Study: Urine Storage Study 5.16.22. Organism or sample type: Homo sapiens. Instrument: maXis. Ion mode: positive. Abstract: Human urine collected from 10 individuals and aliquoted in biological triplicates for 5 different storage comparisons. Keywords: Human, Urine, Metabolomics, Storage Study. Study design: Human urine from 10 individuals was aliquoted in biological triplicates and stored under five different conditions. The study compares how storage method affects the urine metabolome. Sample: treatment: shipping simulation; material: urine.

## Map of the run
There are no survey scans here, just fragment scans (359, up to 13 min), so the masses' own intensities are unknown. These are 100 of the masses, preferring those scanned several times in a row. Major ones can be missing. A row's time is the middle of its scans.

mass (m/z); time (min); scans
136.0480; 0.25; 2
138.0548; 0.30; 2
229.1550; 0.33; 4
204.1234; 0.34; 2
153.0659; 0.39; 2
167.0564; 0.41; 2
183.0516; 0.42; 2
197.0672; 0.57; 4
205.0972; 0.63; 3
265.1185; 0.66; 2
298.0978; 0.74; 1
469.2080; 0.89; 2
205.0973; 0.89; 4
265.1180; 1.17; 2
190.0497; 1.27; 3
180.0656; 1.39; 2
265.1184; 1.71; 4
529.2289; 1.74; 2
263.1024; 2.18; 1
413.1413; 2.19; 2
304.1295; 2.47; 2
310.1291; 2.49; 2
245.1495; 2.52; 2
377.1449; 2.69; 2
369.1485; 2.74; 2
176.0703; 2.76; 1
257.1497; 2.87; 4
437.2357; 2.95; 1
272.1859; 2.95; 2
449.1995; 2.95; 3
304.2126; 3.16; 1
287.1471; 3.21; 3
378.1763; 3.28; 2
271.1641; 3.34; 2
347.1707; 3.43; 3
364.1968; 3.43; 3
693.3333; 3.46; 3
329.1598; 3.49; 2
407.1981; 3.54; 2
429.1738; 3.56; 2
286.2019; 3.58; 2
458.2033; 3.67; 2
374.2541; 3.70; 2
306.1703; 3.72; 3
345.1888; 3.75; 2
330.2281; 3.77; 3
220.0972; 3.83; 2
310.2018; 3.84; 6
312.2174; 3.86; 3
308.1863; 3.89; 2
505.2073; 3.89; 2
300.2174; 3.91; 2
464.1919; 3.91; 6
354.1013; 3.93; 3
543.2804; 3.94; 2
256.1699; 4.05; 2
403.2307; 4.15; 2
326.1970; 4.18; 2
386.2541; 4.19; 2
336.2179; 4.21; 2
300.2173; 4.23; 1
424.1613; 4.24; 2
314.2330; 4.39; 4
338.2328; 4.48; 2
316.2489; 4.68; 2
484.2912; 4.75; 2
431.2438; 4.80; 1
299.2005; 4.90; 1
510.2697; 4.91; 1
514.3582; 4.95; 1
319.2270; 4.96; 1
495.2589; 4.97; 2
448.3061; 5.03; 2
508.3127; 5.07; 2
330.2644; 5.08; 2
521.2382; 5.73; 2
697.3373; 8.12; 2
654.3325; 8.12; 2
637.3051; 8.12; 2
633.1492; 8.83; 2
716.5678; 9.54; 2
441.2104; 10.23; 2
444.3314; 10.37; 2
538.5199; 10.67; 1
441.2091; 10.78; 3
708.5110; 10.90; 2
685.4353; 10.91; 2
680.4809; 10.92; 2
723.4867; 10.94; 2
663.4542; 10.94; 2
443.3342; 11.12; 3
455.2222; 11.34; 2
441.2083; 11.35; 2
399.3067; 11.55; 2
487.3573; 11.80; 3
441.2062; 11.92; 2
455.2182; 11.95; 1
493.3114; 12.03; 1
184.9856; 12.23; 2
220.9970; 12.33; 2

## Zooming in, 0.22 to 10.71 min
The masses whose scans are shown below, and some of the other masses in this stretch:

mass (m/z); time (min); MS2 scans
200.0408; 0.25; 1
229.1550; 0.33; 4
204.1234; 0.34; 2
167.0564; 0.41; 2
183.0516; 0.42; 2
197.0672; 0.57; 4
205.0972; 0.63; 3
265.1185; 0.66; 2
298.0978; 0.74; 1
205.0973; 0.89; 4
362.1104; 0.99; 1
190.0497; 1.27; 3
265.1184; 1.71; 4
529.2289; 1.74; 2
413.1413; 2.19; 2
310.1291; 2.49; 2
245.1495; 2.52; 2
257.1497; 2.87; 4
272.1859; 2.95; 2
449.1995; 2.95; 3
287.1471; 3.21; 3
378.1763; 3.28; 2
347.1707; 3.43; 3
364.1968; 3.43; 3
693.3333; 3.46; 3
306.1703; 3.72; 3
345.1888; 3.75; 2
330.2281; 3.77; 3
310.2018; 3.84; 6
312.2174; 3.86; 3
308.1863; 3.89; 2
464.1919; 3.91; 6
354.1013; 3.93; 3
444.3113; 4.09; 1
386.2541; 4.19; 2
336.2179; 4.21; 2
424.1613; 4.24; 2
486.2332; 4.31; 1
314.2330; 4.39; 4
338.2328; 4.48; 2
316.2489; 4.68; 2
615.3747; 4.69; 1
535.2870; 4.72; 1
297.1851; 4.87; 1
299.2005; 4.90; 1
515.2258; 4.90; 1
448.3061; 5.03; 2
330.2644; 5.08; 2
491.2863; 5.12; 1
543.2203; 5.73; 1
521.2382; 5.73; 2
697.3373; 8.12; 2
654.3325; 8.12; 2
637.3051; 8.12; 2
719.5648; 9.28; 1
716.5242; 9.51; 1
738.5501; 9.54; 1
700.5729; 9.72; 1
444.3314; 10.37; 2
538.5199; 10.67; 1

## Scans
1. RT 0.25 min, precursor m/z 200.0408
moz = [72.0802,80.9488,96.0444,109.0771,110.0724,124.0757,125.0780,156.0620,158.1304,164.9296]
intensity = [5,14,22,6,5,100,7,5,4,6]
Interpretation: No confident formula. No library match.

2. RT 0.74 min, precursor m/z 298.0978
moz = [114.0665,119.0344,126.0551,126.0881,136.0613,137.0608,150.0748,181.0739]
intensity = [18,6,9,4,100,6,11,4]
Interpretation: Likely 5'-methylthioadenosine, CSCC1OC(n2cnc3c(N)ncnc32)C(O)C1O or a close isomer (C11H15N5O3S, [M+H]+). (p = 0.75).
Peaks: 114.0665 C4H8N3O+; 119.0344 C5H3N4+; 126.0551 C6H8NO2+; 136.0613 C5H6N5+
Possible structures for C11H15N5O3S [M+H]+ (probability): 5'-methylthioadenosine, CSCC1OC(n2cnc3c(N)ncnc32)C(O)C1O: 0.38; none of these: 0.62

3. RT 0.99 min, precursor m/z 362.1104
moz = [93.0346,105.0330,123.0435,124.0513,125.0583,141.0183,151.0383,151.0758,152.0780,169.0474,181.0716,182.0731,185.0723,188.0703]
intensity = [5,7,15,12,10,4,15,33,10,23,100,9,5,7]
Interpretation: No confident formula. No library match.

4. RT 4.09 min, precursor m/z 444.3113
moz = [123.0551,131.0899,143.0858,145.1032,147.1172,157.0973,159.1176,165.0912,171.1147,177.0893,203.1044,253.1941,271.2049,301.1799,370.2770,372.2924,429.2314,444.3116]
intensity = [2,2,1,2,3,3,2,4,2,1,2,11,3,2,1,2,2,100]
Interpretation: Ion formula C27H42NO4+; adduct and structure open. (p = 0.95). Class: Steroids and steroid derivatives.
Peaks: 143.0858 C11H11+; 147.1172 C11H15+; 159.1176 C12H15+; 165.0912 C10H13O2+; 253.1941 C19H25+; 271.2049 C19H27O+; 301.1799 C19H25O3+; 444.3116 precursor
Possible structures for C27H41NO4 [M+H]+ (probability): CC(=O)OC1CCC2(C)C(=CCC3C2CCC2(C)C3CC(N3CCCC3)C2OC(C)=O)C1: 0.20; none of these: 0.80

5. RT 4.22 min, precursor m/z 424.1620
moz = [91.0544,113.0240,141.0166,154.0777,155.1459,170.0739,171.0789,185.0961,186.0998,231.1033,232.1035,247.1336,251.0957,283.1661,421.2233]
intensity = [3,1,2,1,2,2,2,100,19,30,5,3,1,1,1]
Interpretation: Ion formula C20H26NO9+; adduct and structure open. (p = 1.00). Class: Organooxygen compounds.
Peaks: 185.0961 C13H13O+; 231.1033 C17H13N+•

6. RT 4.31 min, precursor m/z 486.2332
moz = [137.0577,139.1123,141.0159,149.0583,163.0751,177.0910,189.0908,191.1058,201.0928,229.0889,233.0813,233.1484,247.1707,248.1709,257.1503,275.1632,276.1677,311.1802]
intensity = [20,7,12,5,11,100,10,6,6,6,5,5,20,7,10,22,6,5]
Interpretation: Ion C23H36NO10+, likely [M+NH4]+ of C23H32O10; structure open. (p = 0.94).
Peaks: 139.1123 C9H15O+; 163.0751 C10H11O2+; 177.0910 C11H13O2+; 189.0908 C12H13O2+; 191.1058 C12H15O2+; 233.0813 C13H13O4+; 275.1632 C17H23O3+

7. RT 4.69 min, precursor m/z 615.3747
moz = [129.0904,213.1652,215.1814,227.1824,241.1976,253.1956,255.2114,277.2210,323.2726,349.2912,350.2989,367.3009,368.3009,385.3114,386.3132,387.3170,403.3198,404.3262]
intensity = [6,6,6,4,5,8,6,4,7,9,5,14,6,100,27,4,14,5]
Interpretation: Ion C32H55O11+, likely [M+H]+ of C32H54O11; structure open. (p = 0.92). Class: Steroids and steroid derivatives.
Peaks: 129.0904 C7H13O2+; 253.1956 C19H25+; 255.2114 C19H27+; 323.2726 C24H35+; 385.3114 C26H41O2+; 403.3198 C26H43O3+

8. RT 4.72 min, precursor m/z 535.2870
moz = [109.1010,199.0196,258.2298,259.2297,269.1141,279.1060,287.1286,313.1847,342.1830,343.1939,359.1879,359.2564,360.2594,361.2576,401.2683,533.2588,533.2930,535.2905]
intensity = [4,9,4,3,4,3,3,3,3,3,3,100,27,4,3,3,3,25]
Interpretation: Ion C27H44NaO9+, likely [M+Na]+ of C27H44O9; structure open. (p = 0.95). Class: Steroids and steroid derivatives.
Peaks: 269.1141 C15H18NaO3+; 359.2564 C21H36NaO3+; 535.2905 precursor
Possible structures for C27H44O9 [M+Na]+ (probability): Pregnanetriol 3a-O-b-glucuronide, CC(O)C1(O)CCC2C3CCC4CC(OC5OC(C(=O)O)C(O)C(O)C5O)CCC4(C)C3CCC21C: 0.09; CC(O)C1CCC2C3CC(O)C4CC(OC5OC(C(=O)O)C(O)C(O)C5O)CCC4(C)C3CCC12C: 0.04; none of these: 0.87

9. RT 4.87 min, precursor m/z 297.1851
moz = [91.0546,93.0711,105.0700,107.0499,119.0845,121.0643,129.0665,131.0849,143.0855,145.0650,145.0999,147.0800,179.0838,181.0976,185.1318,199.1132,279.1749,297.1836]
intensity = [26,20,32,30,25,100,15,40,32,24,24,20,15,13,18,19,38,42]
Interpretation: Ion formula C20H25O2+; adduct and structure open. (p = 1.00).
Peaks: 91.0546 C7H7+; 105.0700 C8H9+; 107.0499 C7H7O+; 119.0845 C9H11+; 121.0643 C8H9O+; 131.0849 C10H11+; 143.0855 C11H11+; 145.0650 C10H9O+; 147.0800 C10H11O+; 185.1318 C14H17+; 279.1749 C20H23O+ loss of H2O; 297.1836 precursor

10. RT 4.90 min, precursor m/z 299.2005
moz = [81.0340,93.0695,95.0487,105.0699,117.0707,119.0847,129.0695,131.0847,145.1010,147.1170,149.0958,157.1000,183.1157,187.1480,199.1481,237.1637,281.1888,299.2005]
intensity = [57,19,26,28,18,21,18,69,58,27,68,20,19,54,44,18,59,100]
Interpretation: Ion formula C20H27O2+; adduct and structure open. (p = 1.00).
Peaks: 81.0340 C5H5O+; 93.0695 C7H9+; 95.0487 C6H7O+; 105.0699 C8H9+; 117.0707 C9H9+; 119.0847 C9H11+; 129.0695 C10H9+; 131.0847 C10H11+; 145.1010 C11H13+; 147.1170 C11H15+; 149.0958 C10H13O+; 183.1157 C14H15+; 187.1480 C14H19+; 199.1481 C15H19+; 237.1637 C18H21+ loss of C2H6O2; 281.1888 C20H25O+ loss of H2O; 299.2005 precursor

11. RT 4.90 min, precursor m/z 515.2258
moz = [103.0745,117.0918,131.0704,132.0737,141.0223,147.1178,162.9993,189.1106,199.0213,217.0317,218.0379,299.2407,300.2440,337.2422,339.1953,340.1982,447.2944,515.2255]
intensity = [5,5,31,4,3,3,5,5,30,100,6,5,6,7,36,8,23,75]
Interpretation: Ion C26H36NaO9+, likely [M+Na]+ of C26H36O9; structure open. (p = 0.91).
Peaks: 103.0745 C5H11O2+; 117.0918 C6H13O2+; 131.0704 C6H11O3+; 162.9993 C6H4NaO4+; 199.0213 C6H8NaO6+; 217.0317 C6H10NaO7+; 339.1953 C22H27O3+; 515.2255 precursor

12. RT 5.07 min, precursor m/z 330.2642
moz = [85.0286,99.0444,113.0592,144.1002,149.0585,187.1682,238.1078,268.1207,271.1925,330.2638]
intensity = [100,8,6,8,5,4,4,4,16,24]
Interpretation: Ion formula C18H36NO4+; adduct and structure open. (p = 1.00).
Peaks: 85.0286 C4H5O2+; 99.0444 C5H7O2+; 113.0592 C6H9O2+; 330.2638 precursor

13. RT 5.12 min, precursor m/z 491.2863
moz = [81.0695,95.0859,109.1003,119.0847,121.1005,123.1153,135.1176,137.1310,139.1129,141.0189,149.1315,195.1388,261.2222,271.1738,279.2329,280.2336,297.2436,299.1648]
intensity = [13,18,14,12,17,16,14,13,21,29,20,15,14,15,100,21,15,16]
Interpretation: Ion C24H43O10+, likely [M+H]+ of C24H42O10; structure open. (p = 0.91). Class: Fatty Acyls.
Peaks: 81.0695 C6H9+; 95.0859 C7H11+; 109.1003 C8H13+; 119.0847 C9H11+; 121.1005 C9H13+; 135.1176 C10H15+; 141.0189 C6H5O4+; 149.1315 C11H17+; 195.1388 C12H19O2+; 261.2222 C18H29O+; 279.2329 C18H31O2+; 297.2436 C18H33O3+
Possible structures for C24H42O10 [M+H]+ (probability): 12-Hydroxy-13-O-glucuronoside-octadec-9Z-enoate, CCCCCC(O)C(CC=CCCCCCCCC(=O)O)OC1OC(C(=O)O)C(O)C(O)C1O: 0.10; 12-O-Glucuronoside-13-hydroxyoctadec-9Z-enoate, CCCCCC(OC1OC(C(=O)O)C(O)C(O)C1O)C(O)CC=CCCCCCCCC(=O)O: 0.10; 9-Hydroxy-10-O-glucuronoside-12Z-octadecenoate, CCCCCC=CCC(OC1OC(C(=O)O)C(O)C(O)C1O)C(O)CCCCCCCC(=O)O: 0.09; 10-Hydroxy-octadec-12Z-enoate-9-glucuronide, CCCCCC=CCC(O)C(CCCCCCCC(=O)O)OC1OC(C(=O)O)C(O)C(O)C1O: 0.04; none of these: 0.67

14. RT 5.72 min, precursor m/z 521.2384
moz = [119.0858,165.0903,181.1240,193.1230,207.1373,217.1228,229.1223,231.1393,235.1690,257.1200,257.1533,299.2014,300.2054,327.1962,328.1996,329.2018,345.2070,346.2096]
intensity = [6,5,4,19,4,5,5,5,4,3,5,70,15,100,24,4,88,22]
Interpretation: Ion C27H37O10+, likely [M+H]+ of C27H36O10; structure open. (p = 0.94).
Peaks: 119.0858 C9H11+; 165.0903 C10H13O2+; 193.1230 C12H17O2+; 217.1228 C14H17O2+; 229.1223 C15H17O2+; 257.1533 C17H21O2+; 299.2014 C20H27O2+; 327.1962 C21H27O3+; 345.2070 C21H29O4+
Possible structures for C27H36O10 [M+H]+ (probability): CCCCCc1cc(O)c2c(c1)OC(C)(C)C1CCC(C(=O)OC3OC(C(=O)O)C(O)C(O)C3O)=CC21: 0.42; CCCCCc1cc(OC2OC(C(=O)O)C(O)C(O)C2O)c2c(c1)OC(C)(C)C1CCC(C(=O)O)=CC21: 0.05; none of these: 0.53

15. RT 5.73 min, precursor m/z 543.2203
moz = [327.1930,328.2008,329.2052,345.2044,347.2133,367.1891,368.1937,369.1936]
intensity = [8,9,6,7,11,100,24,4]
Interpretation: Appears at about the same time as scan 14, and together they fit one molecule, C27H36O10, as [M+H]+ there and [M+Na]+ here. So this ion is probably C27H36NaO10+.
Peaks: 327.1930 C19H28NaO3+

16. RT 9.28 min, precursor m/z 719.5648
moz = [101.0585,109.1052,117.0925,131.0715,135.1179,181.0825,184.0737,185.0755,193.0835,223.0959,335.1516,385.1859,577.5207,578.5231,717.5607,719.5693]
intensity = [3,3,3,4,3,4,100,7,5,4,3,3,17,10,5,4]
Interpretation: Ion C39H80N2O7P+, likely [M+H]+ of C39H79N2O7P; structure open. (p = 0.86).
Peaks: 184.0737 C5H15NO4P+; 223.0959 C12H15O4+; 719.5693 precursor

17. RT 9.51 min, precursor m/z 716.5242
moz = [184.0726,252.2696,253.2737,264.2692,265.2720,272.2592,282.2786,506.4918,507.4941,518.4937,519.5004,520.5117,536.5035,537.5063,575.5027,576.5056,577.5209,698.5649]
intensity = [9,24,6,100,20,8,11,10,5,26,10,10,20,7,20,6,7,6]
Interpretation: Ion formula probably C39H75NO8P+. (p = 0.84). Class: Glycerophospholipids. A better scan would help confirm this.
Peaks: 184.0726 C5H15NO4P+; 252.2696 C17H34N+; 264.2692 C18H34N+; 272.2592 C16H34NO2+; 282.2786 C18H36NO+; 506.4918 C33H64NO2+; 507.4941 C37H63+; 518.4937 C34H64NO2+; 536.5035 C34H66NO3+; 575.5027 C37H67O4+; 577.5209 C37H69O4+

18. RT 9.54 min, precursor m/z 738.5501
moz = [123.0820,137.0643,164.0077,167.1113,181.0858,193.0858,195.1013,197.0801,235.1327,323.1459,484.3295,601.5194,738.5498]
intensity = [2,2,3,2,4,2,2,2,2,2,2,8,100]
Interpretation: [M+Na]+ of HexCer 34:1;O3, C40H77NO9. Another ion of the same compound would help confirm this. (p = 0.92).
Peaks: 181.0858 C10H13O3+; 193.0858 C11H13O3+; 195.1013 C11H15O3+; 197.0801 C10H13O4+; 235.1327 C14H19O3+; 323.1459 C15H24NaO6+; 738.5498 precursor

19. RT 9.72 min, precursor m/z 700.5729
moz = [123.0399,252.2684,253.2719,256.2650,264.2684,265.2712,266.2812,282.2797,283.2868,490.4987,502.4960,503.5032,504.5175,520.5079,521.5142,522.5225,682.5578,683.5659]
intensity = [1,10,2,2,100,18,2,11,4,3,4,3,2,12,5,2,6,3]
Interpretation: HexCer 18:1;O2/16:0, C40H77NO8, [M+H]+; hexosylceramide by its class-specific fragments.
Peaks: 252.2684 C17H34N+; 264.2684 C18H34N+; 282.2797 C18H36NO+; 520.5079 C34H66NO2+; 682.5578 C40H76NO7+ loss of H2O

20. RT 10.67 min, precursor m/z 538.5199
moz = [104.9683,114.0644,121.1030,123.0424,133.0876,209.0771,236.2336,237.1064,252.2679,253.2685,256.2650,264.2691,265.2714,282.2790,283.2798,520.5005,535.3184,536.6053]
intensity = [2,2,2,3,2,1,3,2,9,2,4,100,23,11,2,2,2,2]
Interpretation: [M+H]+ of Cer 18:1;O2/16:0, C34H67NO3 (rule-based lipid annotation).
Peaks: 252.2679 C17H34N+; 264.2691 C18H34N+; 282.2790 C18H36NO+

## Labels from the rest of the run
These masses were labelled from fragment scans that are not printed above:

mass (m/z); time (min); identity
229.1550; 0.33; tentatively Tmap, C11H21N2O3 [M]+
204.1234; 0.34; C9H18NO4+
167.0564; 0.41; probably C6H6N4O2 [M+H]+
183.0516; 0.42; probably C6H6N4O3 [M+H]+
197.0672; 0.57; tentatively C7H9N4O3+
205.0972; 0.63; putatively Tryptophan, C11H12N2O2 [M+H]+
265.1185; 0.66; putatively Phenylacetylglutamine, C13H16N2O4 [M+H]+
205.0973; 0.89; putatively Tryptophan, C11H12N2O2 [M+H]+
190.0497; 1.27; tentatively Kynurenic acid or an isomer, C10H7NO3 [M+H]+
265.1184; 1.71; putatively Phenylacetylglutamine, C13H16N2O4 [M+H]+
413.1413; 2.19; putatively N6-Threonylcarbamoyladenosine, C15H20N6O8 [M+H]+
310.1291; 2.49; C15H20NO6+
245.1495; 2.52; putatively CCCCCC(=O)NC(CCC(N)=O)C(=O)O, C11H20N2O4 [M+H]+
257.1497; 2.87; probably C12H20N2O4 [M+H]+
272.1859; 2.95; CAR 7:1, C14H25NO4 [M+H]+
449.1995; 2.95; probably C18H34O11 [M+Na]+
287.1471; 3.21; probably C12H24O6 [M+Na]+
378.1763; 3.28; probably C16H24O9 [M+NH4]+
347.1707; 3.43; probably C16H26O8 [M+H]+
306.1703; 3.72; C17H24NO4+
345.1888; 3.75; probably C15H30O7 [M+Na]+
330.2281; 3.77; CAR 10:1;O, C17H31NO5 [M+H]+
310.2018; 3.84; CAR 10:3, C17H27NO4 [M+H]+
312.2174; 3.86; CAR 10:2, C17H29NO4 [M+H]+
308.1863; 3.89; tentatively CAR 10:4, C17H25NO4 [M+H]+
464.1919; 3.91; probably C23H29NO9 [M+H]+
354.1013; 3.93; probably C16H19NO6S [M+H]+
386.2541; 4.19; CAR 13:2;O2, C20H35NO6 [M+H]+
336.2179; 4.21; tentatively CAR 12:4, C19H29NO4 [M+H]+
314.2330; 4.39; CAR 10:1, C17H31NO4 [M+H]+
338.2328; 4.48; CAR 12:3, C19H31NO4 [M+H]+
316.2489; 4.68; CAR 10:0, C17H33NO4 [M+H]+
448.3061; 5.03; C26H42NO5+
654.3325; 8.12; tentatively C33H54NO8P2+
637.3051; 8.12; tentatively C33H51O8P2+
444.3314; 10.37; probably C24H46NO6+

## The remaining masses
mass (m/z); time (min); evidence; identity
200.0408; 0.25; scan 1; unassigned
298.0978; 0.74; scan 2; likely 5'-methylthioadenosine or an isomer, C11H15N5O3S [M+H]+
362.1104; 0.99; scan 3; unassigned
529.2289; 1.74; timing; probably [2M+H]+ of the molecule that gives 265.1184 (putatively Phenylacetylglutamine)
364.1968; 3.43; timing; probably [M+NH4]+ of the molecule that gives 347.1707 (C16H26O8)
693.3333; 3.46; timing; probably [2M+H]+ of the molecule that gives 347.1707 (C16H26O8)
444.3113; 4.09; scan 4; C27H42NO4+
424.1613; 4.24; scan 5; C20H26NO9+
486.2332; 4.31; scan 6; probably C23H32O10 [M+NH4]+
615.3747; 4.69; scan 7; probably C32H54O11 [M+H]+
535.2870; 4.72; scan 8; probably C27H44O9 [M+Na]+
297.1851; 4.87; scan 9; C20H25O2+
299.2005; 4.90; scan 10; C20H27O2+
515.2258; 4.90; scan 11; probably C26H36O9 [M+Na]+
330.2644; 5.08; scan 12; C18H36NO4+
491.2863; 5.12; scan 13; probably C24H42O10 [M+H]+
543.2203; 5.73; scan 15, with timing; probably [M+Na]+ of the molecule that gives 521.2382 (C27H36O10)
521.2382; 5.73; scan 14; probably C27H36O10 [M+H]+
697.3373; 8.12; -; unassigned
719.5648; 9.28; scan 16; probably C39H79N2O7P [M+H]+
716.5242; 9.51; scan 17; tentatively C39H75NO8P+
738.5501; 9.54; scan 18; likely HexCer 34:1;O3, C40H77NO9 [M+Na]+
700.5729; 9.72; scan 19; HexCer 18:1;O2/16:0, C40H77NO8 [M+H]+
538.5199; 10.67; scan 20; Cer 18:1;O2/16:0, C34H67NO3 [M+H]+

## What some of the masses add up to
- At 1.71 min, 2 masses probably come from one molecule, putatively Phenylacetylglutamine (C13H16N2O4): 265.1184 [M+H]+ and 529.2289 [2M+H]+.
- At 3.43 min, 3 masses probably come from one molecule, C16H26O8: 347.1707 [M+H]+, 364.1968 [M+NH4]+ and 693.3333 [2M+H]+.
- At 5.73 min, 2 masses probably come from one molecule, C27H36O10: 521.2382 [M+H]+ and 543.2203 [M+Na]+.